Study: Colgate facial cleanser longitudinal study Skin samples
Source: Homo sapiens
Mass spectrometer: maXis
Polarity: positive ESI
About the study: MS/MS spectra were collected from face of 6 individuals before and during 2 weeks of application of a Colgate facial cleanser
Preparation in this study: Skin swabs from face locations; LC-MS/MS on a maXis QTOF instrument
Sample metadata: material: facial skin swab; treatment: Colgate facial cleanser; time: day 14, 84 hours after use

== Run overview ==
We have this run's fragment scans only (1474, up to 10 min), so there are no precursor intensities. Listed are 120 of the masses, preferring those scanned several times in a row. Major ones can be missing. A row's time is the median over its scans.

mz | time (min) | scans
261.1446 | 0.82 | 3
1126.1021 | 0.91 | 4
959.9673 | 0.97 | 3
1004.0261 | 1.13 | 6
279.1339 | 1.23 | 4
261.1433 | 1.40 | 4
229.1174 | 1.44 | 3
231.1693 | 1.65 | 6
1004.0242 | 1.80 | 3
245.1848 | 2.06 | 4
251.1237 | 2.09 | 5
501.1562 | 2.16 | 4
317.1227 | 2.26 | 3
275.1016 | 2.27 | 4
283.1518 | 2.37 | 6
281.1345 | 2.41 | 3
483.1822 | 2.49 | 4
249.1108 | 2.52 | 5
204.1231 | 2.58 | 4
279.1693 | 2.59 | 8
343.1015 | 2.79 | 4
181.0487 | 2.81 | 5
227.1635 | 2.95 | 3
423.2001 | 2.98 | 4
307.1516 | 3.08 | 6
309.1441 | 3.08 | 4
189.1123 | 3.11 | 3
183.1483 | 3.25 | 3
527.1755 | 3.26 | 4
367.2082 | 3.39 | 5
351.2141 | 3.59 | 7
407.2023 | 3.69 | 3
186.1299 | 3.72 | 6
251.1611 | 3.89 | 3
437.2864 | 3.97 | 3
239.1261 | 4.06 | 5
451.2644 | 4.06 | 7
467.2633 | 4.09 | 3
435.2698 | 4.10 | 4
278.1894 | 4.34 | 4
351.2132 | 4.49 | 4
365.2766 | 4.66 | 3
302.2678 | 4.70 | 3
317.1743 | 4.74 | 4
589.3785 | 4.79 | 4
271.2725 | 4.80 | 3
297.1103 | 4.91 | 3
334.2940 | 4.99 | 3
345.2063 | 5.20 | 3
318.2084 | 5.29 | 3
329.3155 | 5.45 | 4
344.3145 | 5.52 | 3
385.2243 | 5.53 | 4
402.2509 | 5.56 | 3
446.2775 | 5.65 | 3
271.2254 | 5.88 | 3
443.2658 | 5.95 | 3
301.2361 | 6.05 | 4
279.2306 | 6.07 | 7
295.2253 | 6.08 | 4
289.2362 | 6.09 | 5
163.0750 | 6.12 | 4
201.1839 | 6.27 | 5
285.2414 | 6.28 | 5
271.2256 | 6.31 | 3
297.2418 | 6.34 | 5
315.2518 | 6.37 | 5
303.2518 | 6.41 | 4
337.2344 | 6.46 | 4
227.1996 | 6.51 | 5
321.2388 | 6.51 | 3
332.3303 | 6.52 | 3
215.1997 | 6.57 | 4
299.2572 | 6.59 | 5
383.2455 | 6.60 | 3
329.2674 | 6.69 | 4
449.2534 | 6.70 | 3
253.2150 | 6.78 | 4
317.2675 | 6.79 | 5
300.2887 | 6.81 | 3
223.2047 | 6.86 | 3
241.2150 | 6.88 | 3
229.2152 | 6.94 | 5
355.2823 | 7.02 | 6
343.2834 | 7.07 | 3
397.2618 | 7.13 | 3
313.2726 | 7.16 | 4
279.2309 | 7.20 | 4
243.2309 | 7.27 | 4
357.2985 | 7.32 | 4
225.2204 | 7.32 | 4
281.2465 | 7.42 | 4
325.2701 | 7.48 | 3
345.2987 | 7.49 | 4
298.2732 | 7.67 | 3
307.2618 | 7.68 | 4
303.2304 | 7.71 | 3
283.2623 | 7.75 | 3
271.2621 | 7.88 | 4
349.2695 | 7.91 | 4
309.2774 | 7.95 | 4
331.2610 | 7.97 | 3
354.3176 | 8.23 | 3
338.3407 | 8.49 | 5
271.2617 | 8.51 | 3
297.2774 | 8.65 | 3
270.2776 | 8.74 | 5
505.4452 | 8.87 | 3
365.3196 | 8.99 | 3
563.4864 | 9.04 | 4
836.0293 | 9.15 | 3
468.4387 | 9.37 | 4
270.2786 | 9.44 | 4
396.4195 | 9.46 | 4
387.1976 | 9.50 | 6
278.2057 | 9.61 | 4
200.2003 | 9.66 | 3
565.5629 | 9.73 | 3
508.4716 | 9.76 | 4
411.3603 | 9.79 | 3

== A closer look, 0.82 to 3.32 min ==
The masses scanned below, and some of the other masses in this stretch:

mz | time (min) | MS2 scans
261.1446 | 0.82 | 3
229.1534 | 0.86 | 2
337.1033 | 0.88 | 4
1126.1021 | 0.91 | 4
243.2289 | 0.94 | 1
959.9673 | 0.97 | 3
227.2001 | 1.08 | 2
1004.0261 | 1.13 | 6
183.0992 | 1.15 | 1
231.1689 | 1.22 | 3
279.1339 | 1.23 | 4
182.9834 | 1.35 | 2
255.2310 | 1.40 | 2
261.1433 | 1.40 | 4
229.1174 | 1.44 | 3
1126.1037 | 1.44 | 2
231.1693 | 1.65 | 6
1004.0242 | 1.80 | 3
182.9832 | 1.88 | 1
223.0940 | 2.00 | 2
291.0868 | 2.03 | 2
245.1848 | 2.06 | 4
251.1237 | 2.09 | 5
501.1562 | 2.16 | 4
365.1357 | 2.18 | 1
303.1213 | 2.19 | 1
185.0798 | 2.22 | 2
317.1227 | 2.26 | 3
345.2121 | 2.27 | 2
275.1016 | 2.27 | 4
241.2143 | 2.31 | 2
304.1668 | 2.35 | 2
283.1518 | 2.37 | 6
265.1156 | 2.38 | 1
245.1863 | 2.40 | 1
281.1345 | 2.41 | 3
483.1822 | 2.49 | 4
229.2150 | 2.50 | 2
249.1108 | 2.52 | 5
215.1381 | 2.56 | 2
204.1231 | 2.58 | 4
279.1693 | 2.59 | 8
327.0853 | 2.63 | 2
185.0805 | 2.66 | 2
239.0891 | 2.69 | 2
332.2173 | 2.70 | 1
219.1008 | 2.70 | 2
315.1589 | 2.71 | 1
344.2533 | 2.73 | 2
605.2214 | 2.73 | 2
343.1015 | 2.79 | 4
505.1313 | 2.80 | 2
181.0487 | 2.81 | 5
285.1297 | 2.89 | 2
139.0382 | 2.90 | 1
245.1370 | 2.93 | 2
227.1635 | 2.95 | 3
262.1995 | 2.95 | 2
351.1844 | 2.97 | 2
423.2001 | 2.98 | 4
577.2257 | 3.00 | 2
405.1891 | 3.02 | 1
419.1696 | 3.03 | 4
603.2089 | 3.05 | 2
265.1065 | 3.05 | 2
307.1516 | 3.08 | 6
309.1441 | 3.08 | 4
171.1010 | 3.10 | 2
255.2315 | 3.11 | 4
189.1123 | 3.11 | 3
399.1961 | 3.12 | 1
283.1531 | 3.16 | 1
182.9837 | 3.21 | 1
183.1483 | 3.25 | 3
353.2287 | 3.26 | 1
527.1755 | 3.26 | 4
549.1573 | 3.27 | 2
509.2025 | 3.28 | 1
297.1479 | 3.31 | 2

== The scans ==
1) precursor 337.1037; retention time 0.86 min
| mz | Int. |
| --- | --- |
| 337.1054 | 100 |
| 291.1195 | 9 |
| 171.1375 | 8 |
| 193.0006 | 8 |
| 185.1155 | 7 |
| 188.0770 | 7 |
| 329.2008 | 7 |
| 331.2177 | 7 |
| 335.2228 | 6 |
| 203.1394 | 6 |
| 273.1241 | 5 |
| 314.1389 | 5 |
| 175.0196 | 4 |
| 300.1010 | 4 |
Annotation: Composition C18H18NaO5+; not identified further. This ion alone may not settle the call.

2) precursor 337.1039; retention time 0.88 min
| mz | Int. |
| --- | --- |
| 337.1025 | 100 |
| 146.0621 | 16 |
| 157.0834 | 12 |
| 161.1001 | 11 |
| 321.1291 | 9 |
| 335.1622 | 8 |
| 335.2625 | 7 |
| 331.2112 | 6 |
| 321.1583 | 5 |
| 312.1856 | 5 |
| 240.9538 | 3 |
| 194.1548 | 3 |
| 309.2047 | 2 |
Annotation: Best ion formula, uncertain: C18H18NaO5+. This ion alone may not settle the call.

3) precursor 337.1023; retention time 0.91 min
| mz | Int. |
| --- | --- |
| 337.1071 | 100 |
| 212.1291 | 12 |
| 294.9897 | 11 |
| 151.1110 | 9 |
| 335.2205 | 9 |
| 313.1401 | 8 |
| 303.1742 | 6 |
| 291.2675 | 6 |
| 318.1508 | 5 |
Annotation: Best ion formula, uncertain: C18H18NaO5+. This ion alone may not settle the call.

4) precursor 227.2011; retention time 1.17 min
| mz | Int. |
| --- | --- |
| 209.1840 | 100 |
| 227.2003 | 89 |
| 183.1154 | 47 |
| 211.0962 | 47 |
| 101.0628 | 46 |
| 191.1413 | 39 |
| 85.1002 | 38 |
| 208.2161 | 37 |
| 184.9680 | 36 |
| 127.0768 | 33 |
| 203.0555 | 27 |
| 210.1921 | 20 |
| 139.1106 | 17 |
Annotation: Composition C14H27O2+; not identified further. A better scan would help confirm this. Much of the strong signal is not assigned to this ion.

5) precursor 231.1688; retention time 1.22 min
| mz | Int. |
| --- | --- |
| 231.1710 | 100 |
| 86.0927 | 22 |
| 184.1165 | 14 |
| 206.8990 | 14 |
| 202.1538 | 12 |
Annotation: Composition C11H23N2O3+; not identified further. A better scan would help confirm this.

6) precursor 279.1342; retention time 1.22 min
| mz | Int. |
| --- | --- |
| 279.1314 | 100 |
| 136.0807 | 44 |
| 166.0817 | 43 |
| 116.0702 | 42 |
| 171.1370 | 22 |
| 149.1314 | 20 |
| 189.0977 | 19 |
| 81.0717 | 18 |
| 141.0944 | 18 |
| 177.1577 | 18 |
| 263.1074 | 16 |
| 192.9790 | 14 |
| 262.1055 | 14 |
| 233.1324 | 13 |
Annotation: Best ion formula, uncertain: C14H19N2O4+. A better scan would help confirm this.

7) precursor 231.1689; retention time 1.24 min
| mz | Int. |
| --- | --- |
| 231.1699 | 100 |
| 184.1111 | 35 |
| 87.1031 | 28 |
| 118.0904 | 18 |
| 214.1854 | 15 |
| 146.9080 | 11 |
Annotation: Composition C11H23N2O3+; not identified further. A better scan would help confirm this.

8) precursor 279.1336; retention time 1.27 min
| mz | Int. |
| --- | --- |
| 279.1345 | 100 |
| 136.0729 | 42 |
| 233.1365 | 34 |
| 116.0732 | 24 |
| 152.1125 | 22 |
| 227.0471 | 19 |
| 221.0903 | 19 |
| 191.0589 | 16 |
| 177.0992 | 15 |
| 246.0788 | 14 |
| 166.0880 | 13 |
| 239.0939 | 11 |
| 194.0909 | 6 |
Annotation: Best ion formula, uncertain: C14H19N2O4+. A better scan would help confirm this.

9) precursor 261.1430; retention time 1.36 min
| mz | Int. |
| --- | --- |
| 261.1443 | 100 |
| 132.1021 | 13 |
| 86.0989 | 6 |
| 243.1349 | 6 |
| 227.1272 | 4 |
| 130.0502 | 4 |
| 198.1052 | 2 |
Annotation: Tentatively gamma-Glutamylleucine, CC(C)CC(NC(=O)CCC(N)C(=O)O)C(=O)O or a related isomer (C11H20N2O5, [M+H]+). Likely class: Carboxylic acids and derivatives. A better scan would help confirm this.
Peak assignments: 261.1443 C11H21N2O5+ precursor; 243.1349 C11H19N2O4+ loss of H2O; 132.1021 C6H14NO2+ loss of C5H7NO3; 130.0502 C5H8NO3+ loss of C6H13NO2
Possible structures for C11H20N2O5 [M+H]+ (probability): gamma-Glutamylleucine, CC(C)CC(NC(=O)CCC(N)C(=O)O)C(=O)O (0.14); gamma-Glu-Ile, CCC(C)C(NC(=O)CCC(N)C(=O)O)C(=O)O (0.08); 2-[[(4S)-4-amino-4-carboxybutanoyl]amino]hexanoic acid, CCCCC(NC(=O)CCC(N)C(=O)O)C(=O)O (0.03); Glu-Leu, CC(C)CC(NC(=O)C(N)CCC(=O)O)C(=O)O (0.03); other (0.72)

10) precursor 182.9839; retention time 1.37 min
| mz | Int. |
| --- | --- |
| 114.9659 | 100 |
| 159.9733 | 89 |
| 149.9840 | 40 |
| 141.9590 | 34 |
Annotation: Likely inorganic or metal-containing ion. A better scan would help confirm this.

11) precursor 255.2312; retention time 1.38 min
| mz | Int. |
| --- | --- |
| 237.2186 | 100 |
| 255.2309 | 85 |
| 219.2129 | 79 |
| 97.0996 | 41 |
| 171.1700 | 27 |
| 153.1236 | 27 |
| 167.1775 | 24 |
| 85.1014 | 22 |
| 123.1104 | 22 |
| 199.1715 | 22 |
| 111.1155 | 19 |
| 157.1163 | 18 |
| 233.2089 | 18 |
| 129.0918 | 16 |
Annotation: Likely formula C16H30O2 ([M+H]+, ion C16H31O2+).

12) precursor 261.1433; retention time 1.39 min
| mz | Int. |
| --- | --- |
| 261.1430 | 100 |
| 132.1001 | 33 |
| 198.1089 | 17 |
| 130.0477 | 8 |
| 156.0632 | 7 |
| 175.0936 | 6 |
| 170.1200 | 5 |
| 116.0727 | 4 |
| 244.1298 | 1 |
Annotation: Composition C11H21N2O5+; not identified further. A better scan would help confirm this.

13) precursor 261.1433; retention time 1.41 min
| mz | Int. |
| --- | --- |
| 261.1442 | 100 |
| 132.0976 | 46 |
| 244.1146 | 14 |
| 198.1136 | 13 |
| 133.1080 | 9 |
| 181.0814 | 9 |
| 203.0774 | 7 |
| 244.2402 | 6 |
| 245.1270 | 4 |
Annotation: Composition C11H21N2O5+; not identified further. A better scan would help confirm this.

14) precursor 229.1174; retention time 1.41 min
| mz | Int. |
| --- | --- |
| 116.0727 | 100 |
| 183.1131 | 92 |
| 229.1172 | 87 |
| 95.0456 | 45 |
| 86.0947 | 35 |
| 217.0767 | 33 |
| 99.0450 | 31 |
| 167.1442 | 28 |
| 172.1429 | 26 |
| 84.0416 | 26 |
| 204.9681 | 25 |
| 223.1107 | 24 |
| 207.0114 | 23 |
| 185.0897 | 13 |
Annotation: Composition C10H17N2O4+; not identified further. A better scan would help confirm this.

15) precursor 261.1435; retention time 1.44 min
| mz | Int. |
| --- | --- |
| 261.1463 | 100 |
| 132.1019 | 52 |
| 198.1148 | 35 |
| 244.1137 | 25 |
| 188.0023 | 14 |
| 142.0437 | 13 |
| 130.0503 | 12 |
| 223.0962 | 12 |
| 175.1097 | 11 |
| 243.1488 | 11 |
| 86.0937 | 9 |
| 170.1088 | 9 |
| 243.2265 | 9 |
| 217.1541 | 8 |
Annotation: Tentatively gamma-Glutamylleucine, CC(C)CC(NC(=O)CCC(N)C(=O)O)C(=O)O or a related isomer (C11H20N2O5, [M+H]+).

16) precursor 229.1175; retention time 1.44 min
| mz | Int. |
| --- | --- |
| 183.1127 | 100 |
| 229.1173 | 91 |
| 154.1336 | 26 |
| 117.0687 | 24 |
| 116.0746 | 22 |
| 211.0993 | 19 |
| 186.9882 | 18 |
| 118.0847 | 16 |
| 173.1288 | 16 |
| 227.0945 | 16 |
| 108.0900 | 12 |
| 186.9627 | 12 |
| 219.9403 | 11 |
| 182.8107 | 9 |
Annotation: Likely formula C10H16N2O4 ([M+H]+, ion C10H17N2O4+).
Peak assignments: 229.1173 C10H17N2O4+ precursor; 183.1127 C9H15N2O2+ loss of CH2O2; 173.1288 C8H17N2O2+ loss of C2O2; 118.0847 C5H12NO2+ loss of C5H5NO2; 117.0687 C9H9+

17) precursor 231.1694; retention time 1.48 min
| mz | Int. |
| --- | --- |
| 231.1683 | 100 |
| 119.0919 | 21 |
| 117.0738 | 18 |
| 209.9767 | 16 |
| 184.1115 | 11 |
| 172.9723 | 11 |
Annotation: Best ion formula, uncertain: C11H23N2O3+. A better scan would help confirm this.

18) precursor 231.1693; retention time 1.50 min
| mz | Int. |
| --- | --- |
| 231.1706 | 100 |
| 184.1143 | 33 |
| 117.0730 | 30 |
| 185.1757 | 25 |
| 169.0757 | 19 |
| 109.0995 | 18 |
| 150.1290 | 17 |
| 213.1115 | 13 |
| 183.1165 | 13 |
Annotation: Best ion formula, uncertain: C11H23N2O3+. A better scan would help confirm this.

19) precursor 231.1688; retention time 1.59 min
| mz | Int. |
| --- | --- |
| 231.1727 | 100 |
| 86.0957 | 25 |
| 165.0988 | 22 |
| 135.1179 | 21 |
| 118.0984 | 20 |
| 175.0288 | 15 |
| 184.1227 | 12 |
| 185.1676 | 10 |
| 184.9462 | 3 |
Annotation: Small ions: 86.0957 C5H12N+.

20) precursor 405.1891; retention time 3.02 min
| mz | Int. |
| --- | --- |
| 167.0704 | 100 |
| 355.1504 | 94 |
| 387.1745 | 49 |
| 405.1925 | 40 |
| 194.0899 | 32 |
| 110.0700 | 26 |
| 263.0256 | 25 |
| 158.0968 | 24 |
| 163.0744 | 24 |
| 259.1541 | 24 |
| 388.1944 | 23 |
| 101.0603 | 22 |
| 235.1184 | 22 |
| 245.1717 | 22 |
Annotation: Likely formula C22H28O7 ([M+H]+, ion C22H29O7+). Much of the strong signal is not assigned to this ion.

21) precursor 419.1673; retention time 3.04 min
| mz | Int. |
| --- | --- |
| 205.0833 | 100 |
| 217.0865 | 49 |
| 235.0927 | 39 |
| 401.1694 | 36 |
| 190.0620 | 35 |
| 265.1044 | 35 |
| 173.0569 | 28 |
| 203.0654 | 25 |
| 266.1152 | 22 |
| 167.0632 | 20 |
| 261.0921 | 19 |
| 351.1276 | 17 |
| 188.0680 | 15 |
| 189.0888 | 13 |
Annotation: Best ion formula, uncertain: C22H27O8+. Much of the strong signal is not assigned to this ion.

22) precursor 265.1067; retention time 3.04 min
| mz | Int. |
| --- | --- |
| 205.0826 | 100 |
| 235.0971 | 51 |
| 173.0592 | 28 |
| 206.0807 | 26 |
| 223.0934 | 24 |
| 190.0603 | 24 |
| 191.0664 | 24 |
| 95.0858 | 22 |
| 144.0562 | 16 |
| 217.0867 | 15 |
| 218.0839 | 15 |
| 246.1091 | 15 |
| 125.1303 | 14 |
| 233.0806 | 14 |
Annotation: Best ion formula, uncertain: C14H17O5+. Much of the strong signal is not assigned to this ion.

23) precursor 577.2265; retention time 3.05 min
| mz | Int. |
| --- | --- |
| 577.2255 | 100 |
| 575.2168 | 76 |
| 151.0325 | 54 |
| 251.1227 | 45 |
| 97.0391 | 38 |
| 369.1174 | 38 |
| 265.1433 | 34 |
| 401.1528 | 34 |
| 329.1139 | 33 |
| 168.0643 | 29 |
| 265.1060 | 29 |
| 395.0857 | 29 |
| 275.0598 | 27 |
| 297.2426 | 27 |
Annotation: Best ion formula, uncertain: C27H38NaO12+. A better scan would help confirm this. Much of the strong signal is not assigned to this ion.

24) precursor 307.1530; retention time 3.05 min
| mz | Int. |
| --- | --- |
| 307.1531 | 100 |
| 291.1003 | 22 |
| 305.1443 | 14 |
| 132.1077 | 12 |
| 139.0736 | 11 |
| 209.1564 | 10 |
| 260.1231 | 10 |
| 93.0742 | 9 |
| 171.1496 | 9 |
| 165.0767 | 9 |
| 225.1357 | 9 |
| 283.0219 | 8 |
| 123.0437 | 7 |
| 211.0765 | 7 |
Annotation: Best ion formula, uncertain: C15H24NaO5+. A better scan would help confirm this.

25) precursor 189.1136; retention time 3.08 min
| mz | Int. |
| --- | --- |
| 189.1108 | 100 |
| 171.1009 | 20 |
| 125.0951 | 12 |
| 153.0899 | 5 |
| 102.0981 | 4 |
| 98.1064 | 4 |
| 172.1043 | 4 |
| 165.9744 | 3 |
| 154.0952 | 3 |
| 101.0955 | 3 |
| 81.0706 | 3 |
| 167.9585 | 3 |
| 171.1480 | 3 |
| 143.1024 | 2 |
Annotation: Small ions: 81.0706 C6H9+.

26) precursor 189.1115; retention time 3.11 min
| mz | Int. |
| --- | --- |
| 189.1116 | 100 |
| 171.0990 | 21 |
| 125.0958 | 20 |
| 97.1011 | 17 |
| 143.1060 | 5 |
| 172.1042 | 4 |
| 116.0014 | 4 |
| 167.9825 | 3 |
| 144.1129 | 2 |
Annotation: Likely formula C9H16O4 ([M+H]+, ion C9H17O4+). A better scan would help confirm this.
Peak assignments: 189.1116 C9H17O4+ precursor; 143.1060 C8H15O2+ loss of CH2O2; 125.0958 C8H13O+ loss of CH2O2 + H2O; 97.1011 C7H13+ loss of C2H4O4
Possible structures for C9H16O4 [M+H]+ (probability): Azelaic acid, O=C(O)CCCCCCCC(=O)O (0.36); other (0.64)

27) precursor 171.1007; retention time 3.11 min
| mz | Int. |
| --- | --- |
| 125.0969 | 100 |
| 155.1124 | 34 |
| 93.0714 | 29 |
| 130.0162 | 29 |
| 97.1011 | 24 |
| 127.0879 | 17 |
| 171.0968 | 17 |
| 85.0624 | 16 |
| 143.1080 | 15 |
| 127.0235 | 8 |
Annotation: Comes out with scan 26, and the two masses fit one molecule, C9H16O4, as [M+H]+ there and [M+H-H2O]+ here. The ion is then C9H15O3+.

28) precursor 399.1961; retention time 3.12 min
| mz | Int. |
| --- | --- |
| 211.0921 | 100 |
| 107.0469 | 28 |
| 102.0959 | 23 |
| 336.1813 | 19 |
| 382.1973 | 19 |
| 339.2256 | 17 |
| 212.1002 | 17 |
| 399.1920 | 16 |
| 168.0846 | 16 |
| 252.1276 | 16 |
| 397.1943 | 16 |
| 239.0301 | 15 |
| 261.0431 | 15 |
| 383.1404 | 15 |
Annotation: Best ion formula, uncertain: C18H32NaO8+. This ion alone may not settle the call. Much of the strong signal is not assigned to this ion.

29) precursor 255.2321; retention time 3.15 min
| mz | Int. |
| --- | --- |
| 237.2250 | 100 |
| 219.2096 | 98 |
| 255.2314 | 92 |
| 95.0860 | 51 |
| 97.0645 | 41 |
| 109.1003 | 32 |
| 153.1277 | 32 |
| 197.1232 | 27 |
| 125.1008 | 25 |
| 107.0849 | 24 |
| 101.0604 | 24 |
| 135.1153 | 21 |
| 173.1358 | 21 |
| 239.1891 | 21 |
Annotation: Likely formula C16H30O2 ([M+H]+, ion C16H31O2+).

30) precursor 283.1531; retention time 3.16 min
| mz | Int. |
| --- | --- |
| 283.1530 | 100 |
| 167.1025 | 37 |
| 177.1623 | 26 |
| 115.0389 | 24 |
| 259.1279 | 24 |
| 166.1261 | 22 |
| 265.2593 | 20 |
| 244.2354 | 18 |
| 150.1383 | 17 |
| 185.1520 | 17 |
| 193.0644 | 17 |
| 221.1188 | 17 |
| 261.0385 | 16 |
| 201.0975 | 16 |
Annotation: Best ion formula, uncertain: C15H23O5+. A better scan would help confirm this. Much of the strong signal is not assigned to this ion.

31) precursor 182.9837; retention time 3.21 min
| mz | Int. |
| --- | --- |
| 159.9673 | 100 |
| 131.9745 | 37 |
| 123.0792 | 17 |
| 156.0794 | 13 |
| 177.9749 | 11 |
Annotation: Likely inorganic or metal-containing ion.

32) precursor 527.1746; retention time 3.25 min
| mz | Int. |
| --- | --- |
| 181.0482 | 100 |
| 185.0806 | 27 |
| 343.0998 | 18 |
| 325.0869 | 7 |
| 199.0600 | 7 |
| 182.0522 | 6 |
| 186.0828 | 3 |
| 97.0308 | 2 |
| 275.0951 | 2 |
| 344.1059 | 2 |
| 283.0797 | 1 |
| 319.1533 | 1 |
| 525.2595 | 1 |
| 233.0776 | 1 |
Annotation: Tentatively COc1cc(C(=O)OCC2OC(Oc3cc(OC)c(OC)c(OC)c3)C(O)C(O)C2O)cc(OC)c1O or a related isomer (C24H30O13, [M+H]+). Likely class: Tannins.
Peak assignments: 343.0998 C15H19O9+ loss of C9H12O4; 199.0600 C9H11O5+; 185.0806 C9H13O4+; 181.0482 C9H9O4+
Possible structures for C24H30O13 [M+H]+ (probability): COc1cc(C(=O)OCC2OC(Oc3cc(OC)c(OC)c(OC)c3)C(O)C(O)C2O)cc(OC)c1O (0.12); COc1cc(OC)c(OC2OC(COC(=O)c3cc(OC)c(O)c(OC)c3)C(O)C(O)C2O)c(OC)c1 (in silico) (0.04); other (0.84)

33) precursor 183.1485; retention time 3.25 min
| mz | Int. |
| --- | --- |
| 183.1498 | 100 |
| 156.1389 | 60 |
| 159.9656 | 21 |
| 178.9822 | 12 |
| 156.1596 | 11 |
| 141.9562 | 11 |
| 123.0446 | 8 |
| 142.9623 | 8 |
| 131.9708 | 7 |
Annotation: Composition C10H19N2O+; not identified further. A better scan would help confirm this.

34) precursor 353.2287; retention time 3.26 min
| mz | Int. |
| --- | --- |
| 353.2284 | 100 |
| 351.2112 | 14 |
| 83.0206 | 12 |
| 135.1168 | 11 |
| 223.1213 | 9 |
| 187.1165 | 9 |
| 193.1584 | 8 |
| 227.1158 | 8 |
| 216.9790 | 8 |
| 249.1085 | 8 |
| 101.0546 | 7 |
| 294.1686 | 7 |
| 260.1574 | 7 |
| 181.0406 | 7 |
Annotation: Best ion formula, uncertain: C20H33O5+. A better scan would help confirm this.

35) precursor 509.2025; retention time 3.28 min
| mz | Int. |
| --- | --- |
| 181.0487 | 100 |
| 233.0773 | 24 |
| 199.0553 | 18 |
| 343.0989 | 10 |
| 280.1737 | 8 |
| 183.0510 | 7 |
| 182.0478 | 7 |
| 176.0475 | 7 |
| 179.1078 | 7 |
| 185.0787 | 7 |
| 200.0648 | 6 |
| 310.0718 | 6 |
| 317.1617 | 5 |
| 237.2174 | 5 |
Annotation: Best ion formula, uncertain: C25H33O11+. A better scan would help confirm this.
Peak assignments: 181.0487 C9H9O4+; 179.1078 C11H15O2+

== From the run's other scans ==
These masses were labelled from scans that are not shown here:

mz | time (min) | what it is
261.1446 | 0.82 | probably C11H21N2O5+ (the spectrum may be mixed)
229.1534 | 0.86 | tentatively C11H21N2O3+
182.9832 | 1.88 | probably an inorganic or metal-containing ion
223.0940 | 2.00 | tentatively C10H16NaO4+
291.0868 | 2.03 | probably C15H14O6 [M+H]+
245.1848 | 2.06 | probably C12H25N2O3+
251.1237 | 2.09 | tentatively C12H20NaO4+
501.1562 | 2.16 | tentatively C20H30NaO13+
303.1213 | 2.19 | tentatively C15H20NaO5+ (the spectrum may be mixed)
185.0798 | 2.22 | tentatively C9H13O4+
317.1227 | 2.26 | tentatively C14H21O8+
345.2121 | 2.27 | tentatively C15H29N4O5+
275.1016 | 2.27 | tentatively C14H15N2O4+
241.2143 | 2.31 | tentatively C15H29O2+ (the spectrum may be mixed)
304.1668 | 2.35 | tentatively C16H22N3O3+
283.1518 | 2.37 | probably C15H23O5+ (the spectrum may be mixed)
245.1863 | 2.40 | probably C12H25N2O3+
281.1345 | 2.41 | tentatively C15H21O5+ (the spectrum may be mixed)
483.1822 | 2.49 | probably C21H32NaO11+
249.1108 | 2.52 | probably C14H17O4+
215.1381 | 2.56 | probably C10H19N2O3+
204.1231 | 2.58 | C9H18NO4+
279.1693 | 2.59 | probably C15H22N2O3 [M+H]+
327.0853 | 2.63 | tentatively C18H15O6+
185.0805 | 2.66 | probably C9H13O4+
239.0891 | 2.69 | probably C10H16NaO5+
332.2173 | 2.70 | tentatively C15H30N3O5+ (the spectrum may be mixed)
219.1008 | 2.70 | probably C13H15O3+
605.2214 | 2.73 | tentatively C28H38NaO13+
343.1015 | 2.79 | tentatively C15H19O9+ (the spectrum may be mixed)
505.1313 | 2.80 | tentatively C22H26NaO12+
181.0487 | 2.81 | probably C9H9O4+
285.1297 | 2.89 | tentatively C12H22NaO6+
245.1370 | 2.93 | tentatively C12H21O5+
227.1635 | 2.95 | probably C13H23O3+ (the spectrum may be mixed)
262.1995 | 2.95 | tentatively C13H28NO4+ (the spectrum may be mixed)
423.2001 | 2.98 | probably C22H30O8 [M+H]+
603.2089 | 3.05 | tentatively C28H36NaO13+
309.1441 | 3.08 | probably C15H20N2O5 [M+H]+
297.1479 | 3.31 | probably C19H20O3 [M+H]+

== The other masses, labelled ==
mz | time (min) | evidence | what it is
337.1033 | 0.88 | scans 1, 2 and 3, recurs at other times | probably C18H18NaO5+ (perhaps background, or a peak's tail)
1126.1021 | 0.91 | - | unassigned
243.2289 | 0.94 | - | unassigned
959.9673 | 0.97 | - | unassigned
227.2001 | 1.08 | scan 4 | probably C14H27O2+ (the spectrum may be mixed)
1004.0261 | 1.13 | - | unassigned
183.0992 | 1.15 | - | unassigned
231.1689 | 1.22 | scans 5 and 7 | probably C11H23N2O3+
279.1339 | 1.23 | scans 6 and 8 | tentatively C14H19N2O4+
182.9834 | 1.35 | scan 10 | probably an inorganic or metal-containing ion
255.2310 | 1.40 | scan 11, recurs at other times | probably C16H30O2 [M+H]+ (perhaps background, or a peak's tail)
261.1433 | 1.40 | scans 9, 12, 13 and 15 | tentatively gamma-Glutamylleucine or an isomer, C11H20N2O5 [M+H]+
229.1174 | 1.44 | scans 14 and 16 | probably C10H16N2O4 [M+H]+
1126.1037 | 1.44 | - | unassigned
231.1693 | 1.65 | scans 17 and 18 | tentatively C11H23N2O3+
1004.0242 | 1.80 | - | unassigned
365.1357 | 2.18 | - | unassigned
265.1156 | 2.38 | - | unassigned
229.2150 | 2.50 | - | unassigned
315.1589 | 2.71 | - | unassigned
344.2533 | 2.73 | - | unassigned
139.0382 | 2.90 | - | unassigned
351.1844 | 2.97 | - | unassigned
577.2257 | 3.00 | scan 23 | tentatively C27H38NaO12+ (the spectrum may be mixed)
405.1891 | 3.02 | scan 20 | probably C22H28O7 [M+H]+ (the spectrum may be mixed)
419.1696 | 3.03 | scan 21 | tentatively C22H27O8+ (the spectrum may be mixed)
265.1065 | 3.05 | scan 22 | tentatively C14H17O5+ (the spectrum may be mixed)
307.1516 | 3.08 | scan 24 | tentatively C15H24NaO5+
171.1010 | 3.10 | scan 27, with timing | probably [M+H-H2O]+ of the molecule that gives 189.1123 (C9H16O4)
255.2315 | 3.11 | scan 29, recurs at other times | probably C16H30O2 [M+H]+ (perhaps background, or a peak's tail)
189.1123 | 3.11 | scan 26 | probably C9H16O4 [M+H]+
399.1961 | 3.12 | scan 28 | tentatively C18H32NaO8+ (the spectrum may be mixed)
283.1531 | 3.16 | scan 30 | tentatively C15H23O5+ (the spectrum may be mixed)
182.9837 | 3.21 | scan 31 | probably an inorganic or metal-containing ion
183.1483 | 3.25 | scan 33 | probably C10H19N2O+
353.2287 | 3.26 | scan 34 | tentatively C20H33O5+
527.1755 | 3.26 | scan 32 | tentatively COc1cc(C(=O)OCC2OC(Oc3cc(OC)c(OC)c(OC)c3)C(O)C(O)C2O)cc(OC)c1O or an isomer, C24H30O13 [M+H]+
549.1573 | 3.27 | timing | probably [M+Na]+ of the molecule that gives 527.1755 (C24H30O13)
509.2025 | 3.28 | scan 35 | tentatively C25H33O11+

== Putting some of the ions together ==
- At 3.11 min, 2 masses probably come from one molecule, C9H16O4: 189.1123 [M+H]+ and 171.1010 [M+H-H2O]+.
- At 3.26 min, 2 masses probably come from one molecule, tentatively COc1cc(C(=O)OCC2OC(Oc3cc(OC)c(OC)c(OC)c3)C(O)C(O)C2O)cc(OC)c1O or an isomer (C24H30O13): 527.1755 [M+H]+ and 549.1573 [M+Na]+.